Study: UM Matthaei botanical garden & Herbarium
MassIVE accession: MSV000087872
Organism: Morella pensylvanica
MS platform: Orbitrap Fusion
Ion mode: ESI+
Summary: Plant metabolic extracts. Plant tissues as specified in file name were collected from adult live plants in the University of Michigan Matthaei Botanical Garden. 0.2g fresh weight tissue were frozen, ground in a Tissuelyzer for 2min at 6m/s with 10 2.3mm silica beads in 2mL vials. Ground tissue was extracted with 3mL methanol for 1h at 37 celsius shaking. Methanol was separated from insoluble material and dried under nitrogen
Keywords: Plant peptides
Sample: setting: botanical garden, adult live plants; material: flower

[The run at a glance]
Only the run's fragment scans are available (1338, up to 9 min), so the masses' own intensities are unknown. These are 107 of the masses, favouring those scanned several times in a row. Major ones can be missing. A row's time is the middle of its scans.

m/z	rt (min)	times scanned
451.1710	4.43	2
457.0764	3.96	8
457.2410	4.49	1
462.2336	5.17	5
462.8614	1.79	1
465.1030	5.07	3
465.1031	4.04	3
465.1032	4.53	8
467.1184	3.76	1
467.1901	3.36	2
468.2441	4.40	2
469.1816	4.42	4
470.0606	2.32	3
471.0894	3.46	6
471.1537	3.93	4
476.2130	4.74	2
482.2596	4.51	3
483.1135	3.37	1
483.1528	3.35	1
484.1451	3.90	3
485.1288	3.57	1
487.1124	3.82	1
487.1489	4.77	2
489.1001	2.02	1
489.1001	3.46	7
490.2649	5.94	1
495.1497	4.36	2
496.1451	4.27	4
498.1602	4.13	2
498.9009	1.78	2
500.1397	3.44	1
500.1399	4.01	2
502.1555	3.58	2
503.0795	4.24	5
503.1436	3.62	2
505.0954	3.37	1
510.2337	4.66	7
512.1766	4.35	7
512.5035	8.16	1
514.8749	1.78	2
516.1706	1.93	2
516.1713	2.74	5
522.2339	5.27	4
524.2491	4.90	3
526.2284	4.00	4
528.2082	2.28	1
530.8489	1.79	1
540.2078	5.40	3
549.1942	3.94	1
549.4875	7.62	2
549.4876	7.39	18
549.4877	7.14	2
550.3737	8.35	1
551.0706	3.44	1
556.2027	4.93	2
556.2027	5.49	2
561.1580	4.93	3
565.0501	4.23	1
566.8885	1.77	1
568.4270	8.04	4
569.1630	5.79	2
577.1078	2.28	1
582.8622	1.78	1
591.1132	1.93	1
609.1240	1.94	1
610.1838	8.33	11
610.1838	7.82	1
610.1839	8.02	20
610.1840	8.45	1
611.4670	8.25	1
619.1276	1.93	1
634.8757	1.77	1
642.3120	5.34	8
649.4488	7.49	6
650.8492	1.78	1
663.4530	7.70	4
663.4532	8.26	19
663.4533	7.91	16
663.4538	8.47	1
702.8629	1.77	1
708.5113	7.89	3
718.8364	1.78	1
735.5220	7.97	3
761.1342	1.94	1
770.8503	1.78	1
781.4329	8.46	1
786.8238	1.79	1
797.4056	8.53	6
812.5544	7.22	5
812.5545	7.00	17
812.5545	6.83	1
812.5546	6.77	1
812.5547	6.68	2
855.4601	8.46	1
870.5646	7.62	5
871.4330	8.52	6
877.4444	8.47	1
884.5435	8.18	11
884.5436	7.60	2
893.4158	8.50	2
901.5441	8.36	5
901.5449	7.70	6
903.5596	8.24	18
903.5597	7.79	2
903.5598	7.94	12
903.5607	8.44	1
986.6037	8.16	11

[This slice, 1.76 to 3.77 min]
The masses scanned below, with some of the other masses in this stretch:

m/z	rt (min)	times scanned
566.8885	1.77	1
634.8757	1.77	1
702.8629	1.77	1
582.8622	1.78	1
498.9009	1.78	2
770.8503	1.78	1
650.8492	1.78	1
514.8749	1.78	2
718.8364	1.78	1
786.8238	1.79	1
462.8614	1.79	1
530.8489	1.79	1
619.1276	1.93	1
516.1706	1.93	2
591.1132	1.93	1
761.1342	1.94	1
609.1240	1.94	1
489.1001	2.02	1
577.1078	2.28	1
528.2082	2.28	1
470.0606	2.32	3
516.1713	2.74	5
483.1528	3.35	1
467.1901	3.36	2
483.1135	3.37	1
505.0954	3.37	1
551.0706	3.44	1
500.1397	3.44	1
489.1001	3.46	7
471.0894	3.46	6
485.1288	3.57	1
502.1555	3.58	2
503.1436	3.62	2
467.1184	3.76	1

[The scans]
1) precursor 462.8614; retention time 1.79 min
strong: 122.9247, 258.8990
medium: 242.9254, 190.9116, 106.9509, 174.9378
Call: Reads as inorganic or metal-containing ion. Estimated probability 0.80.

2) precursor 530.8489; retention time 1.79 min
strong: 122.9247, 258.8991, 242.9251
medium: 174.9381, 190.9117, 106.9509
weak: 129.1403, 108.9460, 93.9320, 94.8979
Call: Reads as inorganic or metal-containing ion. Estimated probability 0.80.

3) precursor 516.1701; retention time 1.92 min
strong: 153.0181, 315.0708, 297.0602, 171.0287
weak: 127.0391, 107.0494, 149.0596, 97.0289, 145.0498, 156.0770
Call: Likely formula C22H26O13 ([M+NH4]+, ion C22H30NO13+). Estimated probability 0.98.
Peaks:
315.0708: C13H15O9+
297.0602: C13H13O8+
171.0287: C7H7O5+
153.0181: C7H5O4+
149.0596: C9H9O2+
127.0391: C6H7O3+
107.0494: C7H7O+
97.0289: C5H5O2+
Chance of each structure for C22H26O13 [M+NH4]+:
0.11 CC1=CC(O)C2(O)C=COC(OC3OC(COC(=O)c4cc(O)c(O)c(O)c4)C(O)C(O)C3O)C12
0.10 O=C(OCC1OC(OC(CO)C(O)c2ccc(O)cc2)C(O)C(O)C1O)c1cc(O)c(O)c(O)c1 (in silico)
0.05 COc1cc(OC2OC(COC(=O)c3cc(O)c(O)c(O)c3)C(O)C(O)C2O)cc(OC)c1OC
0.74 none of these

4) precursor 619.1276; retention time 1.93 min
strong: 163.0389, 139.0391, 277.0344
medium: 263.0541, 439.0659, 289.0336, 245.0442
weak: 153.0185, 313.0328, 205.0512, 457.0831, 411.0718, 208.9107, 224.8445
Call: Likely formula C28H26O16 ([M+H]+, ion C28H27O16+). Estimated probability 0.94.
Peaks:
439.0659: C22H15O10+
411.0718: C21H15O9+
289.0336: C14H9O7+
277.0344: C13H9O7+
263.0541: C13H11O6+
245.0442: C13H9O5+
163.0389: C9H7O3+
153.0185: C7H5O4+
139.0391: C7H7O3+

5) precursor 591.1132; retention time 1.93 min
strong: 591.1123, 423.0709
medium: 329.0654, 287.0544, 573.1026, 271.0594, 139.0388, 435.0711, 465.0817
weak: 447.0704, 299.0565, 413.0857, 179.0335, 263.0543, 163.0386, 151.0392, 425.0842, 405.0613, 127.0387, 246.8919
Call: Composition C30H23O13+; not identified further. Estimated probability 0.99. Likely class: Flavonoids.
Peaks:
591.1123: C30H23O13+ (precursor)
573.1026: C30H21O12+ (H2O lost)
465.0817: C24H17O10+
447.0704: C24H15O9+
435.0711: C23H15O9+
423.0709: C22H15O9+
413.0857: C21H17O9+
405.0613: C22H13O8+
329.0654: C17H13O7+
299.0565: C16H11O6+
287.0544: C15H11O6+
271.0594: C15H11O5+
263.0543: C13H11O6+
179.0335: C9H7O4+
163.0386: C9H7O3+
151.0392: C8H7O3+
139.0388: C7H7O3+
127.0387: C6H7O3+

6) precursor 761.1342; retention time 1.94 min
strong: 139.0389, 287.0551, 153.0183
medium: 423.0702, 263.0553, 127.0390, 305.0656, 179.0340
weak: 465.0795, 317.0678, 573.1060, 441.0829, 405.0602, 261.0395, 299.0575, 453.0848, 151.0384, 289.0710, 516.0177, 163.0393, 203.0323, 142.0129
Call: Likely formula C37H28O18 ([M+H]+, ion C37H29O18+). Estimated probability 0.95.
Peaks:
573.1060: C30H21O12+
441.0829: C22H17O10+
423.0702: C22H15O9+
405.0602: C22H13O8+
305.0656: C15H13O7+
289.0710: C15H13O6+
287.0551: C15H11O6+
263.0553: C13H11O6+
261.0395: C13H9O6+
179.0340: C9H7O4+
163.0393: C9H7O3+
153.0183: C7H5O4+
151.0384: C8H7O3+
139.0389: C7H7O3+
127.0390: C6H7O3+

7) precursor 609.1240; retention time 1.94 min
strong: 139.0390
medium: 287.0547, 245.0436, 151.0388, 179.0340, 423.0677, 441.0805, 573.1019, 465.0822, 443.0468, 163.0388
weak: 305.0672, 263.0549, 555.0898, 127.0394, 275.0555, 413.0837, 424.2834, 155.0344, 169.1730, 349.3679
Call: Likely formula C30H24O14 ([M+H]+, ion C30H25O14+). Estimated probability 0.94.
Peaks:
573.1019: C30H21O12+ (2 H2O lost)
465.0822: C24H17O10+
443.0468: C17H15O14+
441.0805: C22H17O10+
305.0672: C15H13O7+
287.0547: C15H11O6+
275.0555: C14H11O6+
263.0549: C13H11O6+
245.0436: C13H9O5+
179.0340: C9H7O4+
163.0388: C9H7O3+
155.0344: C7H7O4+
151.0388: C8H7O3+
139.0390: C7H7O3+
127.0394: C6H7O3+
Chance of each structure for C30H24O14 [M+H]+:
0.07 Oc1cc(O)c2c(c1)OC1(c3cc(O)c(O)c(O)c3)Oc3cc4c(c(O)c3C2C1O)CC(O)C(c1cc(O)c(O)c(O)c1)O4
0.07 O=C1C(O)=C2c3c(C4Oc5cc(O)cc(O)c5CC4O)cc(O)c(O)c3OC23CC1(O)OC1Cc2c(O)cc(O)cc2OC13
0.03 Oc1cc(O)c2c(c1)OC1(c3cc(O)c(O)c(O)c3)Oc3cc(O)c4c(c3C2C1O)OC(c1cc(O)c(O)c(O)c1)C(O)C4
0.83 none of these

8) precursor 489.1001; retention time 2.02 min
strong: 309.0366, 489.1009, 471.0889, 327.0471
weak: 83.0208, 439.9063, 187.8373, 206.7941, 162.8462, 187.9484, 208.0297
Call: Likely formula C21H22O12 ([M+Na]+, ion C21H22NaO12+). Estimated probability 0.97.
Peaks:
489.1009: C21H22NaO12+ (precursor)
471.0889: C21H20NaO11+ (H2O lost)
327.0471: C15H12NaO7+
309.0366: C15H10NaO6+

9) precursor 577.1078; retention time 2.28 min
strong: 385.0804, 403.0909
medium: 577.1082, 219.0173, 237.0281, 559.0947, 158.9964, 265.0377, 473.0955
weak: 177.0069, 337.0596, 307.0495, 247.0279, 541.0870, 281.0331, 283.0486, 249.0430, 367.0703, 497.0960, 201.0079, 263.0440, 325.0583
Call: C21H18FN8O11+ fits the precursor's mass; [M+H]+ of C21H17FN8O11. Structure not assigned.
Peaks:
577.1082: C21H18FN8O11+ (precursor)
559.0947: C21H16FN8O10+ (H2O lost)
541.0870: C21H14FN8O9+ (2 H2O lost)
158.9964: C5H2FNO4+•

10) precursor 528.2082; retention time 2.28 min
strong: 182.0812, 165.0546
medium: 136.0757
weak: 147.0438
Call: Composition C24H34NO12+; not identified further. Estimated probability 1.00. Likely class: Carboxylic acids and derivatives.
Peaks:
182.0812: C9H12NO3+
165.0546: C9H9O3+
136.0757: C8H10NO+

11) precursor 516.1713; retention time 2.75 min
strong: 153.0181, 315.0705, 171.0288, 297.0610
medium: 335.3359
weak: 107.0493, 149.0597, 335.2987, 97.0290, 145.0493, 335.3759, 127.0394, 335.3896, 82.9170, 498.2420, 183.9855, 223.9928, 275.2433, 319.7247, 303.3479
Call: Likely formula C22H26O13 ([M+NH4]+, ion C22H30NO13+). Estimated probability 0.97.
Peaks:
315.0705: C13H15O9+
297.0610: C13H13O8+
171.0288: C7H7O5+
153.0181: C7H5O4+
149.0597: C9H9O2+
145.0493: C6H9O4+
127.0394: C6H7O3+
107.0493: C7H7O+
97.0290: C5H5O2+
Chance of each structure for C22H26O13 [M+NH4]+:
0.11 CC1=CC(O)C2(O)C=COC(OC3OC(COC(=O)c4cc(O)c(O)c(O)c4)C(O)C(O)C3O)C12
0.10 O=C(OCC1OC(OC(CO)C(O)c2ccc(O)cc2)C(O)C(O)C1O)c1cc(O)c(O)c(O)c1 (in silico)
0.05 COc1cc(OC2OC(COC(=O)c3cc(O)c(O)c(O)c3)C(O)C(O)C2O)cc(OC)c1OC
0.74 none of these

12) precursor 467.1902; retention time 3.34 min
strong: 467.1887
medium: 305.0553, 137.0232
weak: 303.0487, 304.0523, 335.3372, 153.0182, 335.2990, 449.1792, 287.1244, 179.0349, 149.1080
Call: Best ion formula, uncertain: C21H32NaO10+. This scan alone may not settle the call.

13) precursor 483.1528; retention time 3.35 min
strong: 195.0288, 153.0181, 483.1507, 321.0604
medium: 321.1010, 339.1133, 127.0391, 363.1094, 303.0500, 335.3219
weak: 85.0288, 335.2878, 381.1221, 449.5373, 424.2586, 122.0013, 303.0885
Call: Losses from the precursor: C6H10O5 to 321.1010. Fragments with one fitting formula: 127.0391 C6H7O3+, 85.0288 C4H5O2+.

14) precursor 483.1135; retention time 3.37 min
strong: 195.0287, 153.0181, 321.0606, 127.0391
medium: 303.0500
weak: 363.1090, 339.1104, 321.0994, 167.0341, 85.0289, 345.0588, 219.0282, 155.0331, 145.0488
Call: Likely formula C21H22O13 ([M+H]+, ion C21H23O13+). Estimated probability 0.95. Likely class: Flavonoids.
Peaks:
363.1090: C18H19O8+
321.0606: C15H13O8+
303.0500: C15H11O7+
195.0287: C9H7O5+
167.0341: C8H7O4+
153.0181: C7H5O4+
127.0391: C6H7O3+
85.0289: C4H5O2+

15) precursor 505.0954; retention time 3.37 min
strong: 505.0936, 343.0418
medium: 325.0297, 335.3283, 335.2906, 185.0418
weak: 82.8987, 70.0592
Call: Comes out with scan 14, and the two masses fit one molecule, C21H22O13, as [M+H]+ there and [M+Na]+ here. The ion is then C21H22NaO13+.
Peaks:
505.0936: C21H22NaO13+ (precursor)
343.0418: C15H12NaO8+
185.0418: C6H10NaO5+
Chance of each structure for C21H22O13 [M+Na]+:
0.08 O=C1c2c(cc(O)c(OC3OC(CO)C(O)C(O)C3O)c2O)OC(c2ccc(O)c(O)c2)C1O
0.03 O=C1c2c(O)cc(O)cc2OC(c2ccc(O)c(O)c2)C1(O)OC1OC(CO)C(O)C(O)C1O
0.89 none of these

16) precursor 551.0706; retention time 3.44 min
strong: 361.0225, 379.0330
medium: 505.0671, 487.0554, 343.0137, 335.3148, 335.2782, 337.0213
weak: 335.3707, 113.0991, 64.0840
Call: Losses from the precursor: CH2O2 to 505.0671, CH2O2 + H2O to 487.0554. Tentative formulas, best first: C20H23O16S+, score 0.12.

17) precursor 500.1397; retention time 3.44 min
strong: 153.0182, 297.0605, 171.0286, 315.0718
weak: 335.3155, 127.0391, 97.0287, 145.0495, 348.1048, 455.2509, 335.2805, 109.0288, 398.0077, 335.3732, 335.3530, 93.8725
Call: Likely formula C21H22O13 ([M+NH4]+, ion C21H26NO13+). Estimated probability 0.99.
Peaks:
315.0718: C13H15O9+
297.0605: C13H13O8+
171.0286: C7H7O5+
153.0182: C7H5O4+
145.0495: C6H9O4+
127.0391: C6H7O3+
97.0287: C5H5O2+
Chance of each structure for C21H22O13 [M+NH4]+:
0.45 COc1cc(C(=O)O)ccc1OC1OC(COC(=O)c2cc(O)c(O)c(O)c2)C(O)C(O)C1O
0.10 Myrciaphenone B, CC(=O)c1c(O)cc(O)cc1OC1OC(COC(=O)c2cc(O)c(O)c(O)c2)C(O)C(O)C1O
0.07 COc1cc(C(=O)OC2OC(COC(=O)c3cc(O)c(O)c(O)c3)C(O)C(O)C2O)ccc1O
0.38 none of these

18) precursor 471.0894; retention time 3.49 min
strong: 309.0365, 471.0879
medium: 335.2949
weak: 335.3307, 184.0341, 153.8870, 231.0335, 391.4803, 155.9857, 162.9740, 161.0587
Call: Best ion formula, uncertain: C21H20NaO11+. Estimated probability 0.82.
Peaks:
471.0879: C21H20NaO11+ (precursor)
309.0365: C15H10NaO6+
Chance of each structure for C21H20O11 [M+Na]+:
0.10 Maritimetin-6-O-glucoside, O=C1C(=Cc2ccc(O)c(O)c2)Oc2c1ccc(OC1OC(CO)C(O)C(O)C1O)c2O
0.04 aureusidin 6-O-beta-glucoside, O=C1C(=Cc2ccc(O)c(O)c2)Oc2cc(OC3OC(CO)C(O)C(O)C3O)cc(O)c21
0.86 none of these

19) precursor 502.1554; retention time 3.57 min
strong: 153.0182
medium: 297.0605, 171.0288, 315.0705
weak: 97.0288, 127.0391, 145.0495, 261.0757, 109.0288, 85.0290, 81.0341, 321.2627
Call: Likely formula C21H24O13 ([M+NH4]+, ion C21H28NO13+). Estimated probability 1.00. Likely class: Organooxygen compounds.
Peaks:
315.0705: C13H15O9+
297.0605: C13H13O8+
171.0288: C7H7O5+
153.0182: C7H5O4+
127.0391: C6H7O3+
97.0288: C5H5O2+
Chance of each structure for C21H24O13 [M+NH4]+:
0.08 COc1cc(OC2OC(COC(=O)c3cc(O)c(O)c(O)c3)C(O)C(O)C2O)cc(O)c1OC
0.03 COc1cc(OC2OC(COC(=O)c3cc(O)c(O)c(O)c3)C(O)C(O)C2O)cc(OC)c1O
0.89 none of these

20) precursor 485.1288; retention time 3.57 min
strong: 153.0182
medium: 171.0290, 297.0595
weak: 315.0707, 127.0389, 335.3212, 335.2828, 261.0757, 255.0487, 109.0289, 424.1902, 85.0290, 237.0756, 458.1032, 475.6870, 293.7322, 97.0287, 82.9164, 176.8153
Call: Comes out with scan 19, and the two masses fit one molecule, C21H24O13, as [M+NH4]+ there and [M+H]+ here. The ion is then C21H25O13+.
Peaks:
315.0707: C13H15O9+
297.0595: C13H13O8+
261.0757: C14H13O5+
171.0290: C7H7O5+
153.0182: C7H5O4+
127.0389: C6H7O3+

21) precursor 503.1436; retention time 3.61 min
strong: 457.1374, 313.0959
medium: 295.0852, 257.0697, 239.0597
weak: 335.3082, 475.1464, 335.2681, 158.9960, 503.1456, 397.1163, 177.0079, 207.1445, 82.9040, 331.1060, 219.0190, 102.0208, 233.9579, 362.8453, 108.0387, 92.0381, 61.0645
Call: Best ion formula, uncertain: C25H24N2NaO8+. Another ion of the same compound would help confirm this. Estimated probability 0.74.
Peaks:
503.1456: C25H24N2NaO8+ (precursor)
475.1464: C24H24N2NaO7+ (CO lost)
457.1374: C24H22N2NaO6+ (CH2O2 lost)
397.1163: C22H18N2NaO4+
295.0852: C18H12N2NaO+
257.0697: C15H10N2NaO+

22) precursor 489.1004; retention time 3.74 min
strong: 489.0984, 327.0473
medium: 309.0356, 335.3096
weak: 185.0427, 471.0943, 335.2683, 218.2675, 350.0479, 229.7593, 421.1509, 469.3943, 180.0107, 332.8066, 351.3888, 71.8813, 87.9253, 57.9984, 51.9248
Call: Likely formula C21H22O12 ([M+Na]+, ion C21H22NaO12+). This scan alone may not settle the call. Estimated probability 0.92.
Peaks:
489.0984: C21H22NaO12+ (precursor)
327.0473: C15H12NaO7+
185.0427: C6H10NaO5+

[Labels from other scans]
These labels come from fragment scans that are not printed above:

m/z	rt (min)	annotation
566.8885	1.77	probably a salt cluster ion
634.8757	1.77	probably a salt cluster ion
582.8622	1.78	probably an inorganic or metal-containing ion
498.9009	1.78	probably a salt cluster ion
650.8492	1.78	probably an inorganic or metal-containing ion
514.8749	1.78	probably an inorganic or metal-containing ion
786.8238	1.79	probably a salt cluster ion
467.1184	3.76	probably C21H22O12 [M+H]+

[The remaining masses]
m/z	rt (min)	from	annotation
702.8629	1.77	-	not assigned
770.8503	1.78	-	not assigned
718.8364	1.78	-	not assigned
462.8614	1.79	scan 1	probably an inorganic or metal-containing ion
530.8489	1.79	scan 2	probably an inorganic or metal-containing ion
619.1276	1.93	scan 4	probably C28H26O16 [M+H]+
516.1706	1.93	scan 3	probably C22H26O13 [M+NH4]+
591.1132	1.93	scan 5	C30H23O13+
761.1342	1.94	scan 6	probably C37H28O18 [M+H]+
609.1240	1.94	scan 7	probably C30H24O14 [M+H]+
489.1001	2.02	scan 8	probably C21H22O12 [M+Na]+
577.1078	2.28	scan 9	probably C21H17FN8O11 [M+H]+
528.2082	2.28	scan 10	C24H34NO12+
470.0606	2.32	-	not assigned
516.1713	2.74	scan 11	probably C22H26O13 [M+NH4]+
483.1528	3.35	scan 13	not assigned
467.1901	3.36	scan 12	tentatively C21H32NaO10+
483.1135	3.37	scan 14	probably C21H22O13 [M+H]+
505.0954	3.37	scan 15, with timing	probably [M+Na]+ of the molecule that gives 483.1135 (C21H22O13)
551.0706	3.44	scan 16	not assigned
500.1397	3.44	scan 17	probably C21H22O13 [M+NH4]+
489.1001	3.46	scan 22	probably C21H22O12 [M+Na]+
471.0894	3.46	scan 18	tentatively C21H20NaO11+
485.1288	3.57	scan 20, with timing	probably [M+H]+ of the molecule that gives 502.1555 (C21H24O13)
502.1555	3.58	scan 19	probably C21H24O13 [M+NH4]+
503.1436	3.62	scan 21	tentatively C25H24N2NaO8+

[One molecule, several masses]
- At 3.37 min, 2 masses probably come from one molecule, C21H22O13: 483.1135 [M+H]+ and 505.0954 [M+Na]+.
- At 3.58 min, 2 masses probably come from one molecule, C21H24O13: 502.1555 [M+NH4]+ and 485.1288 [M+H]+.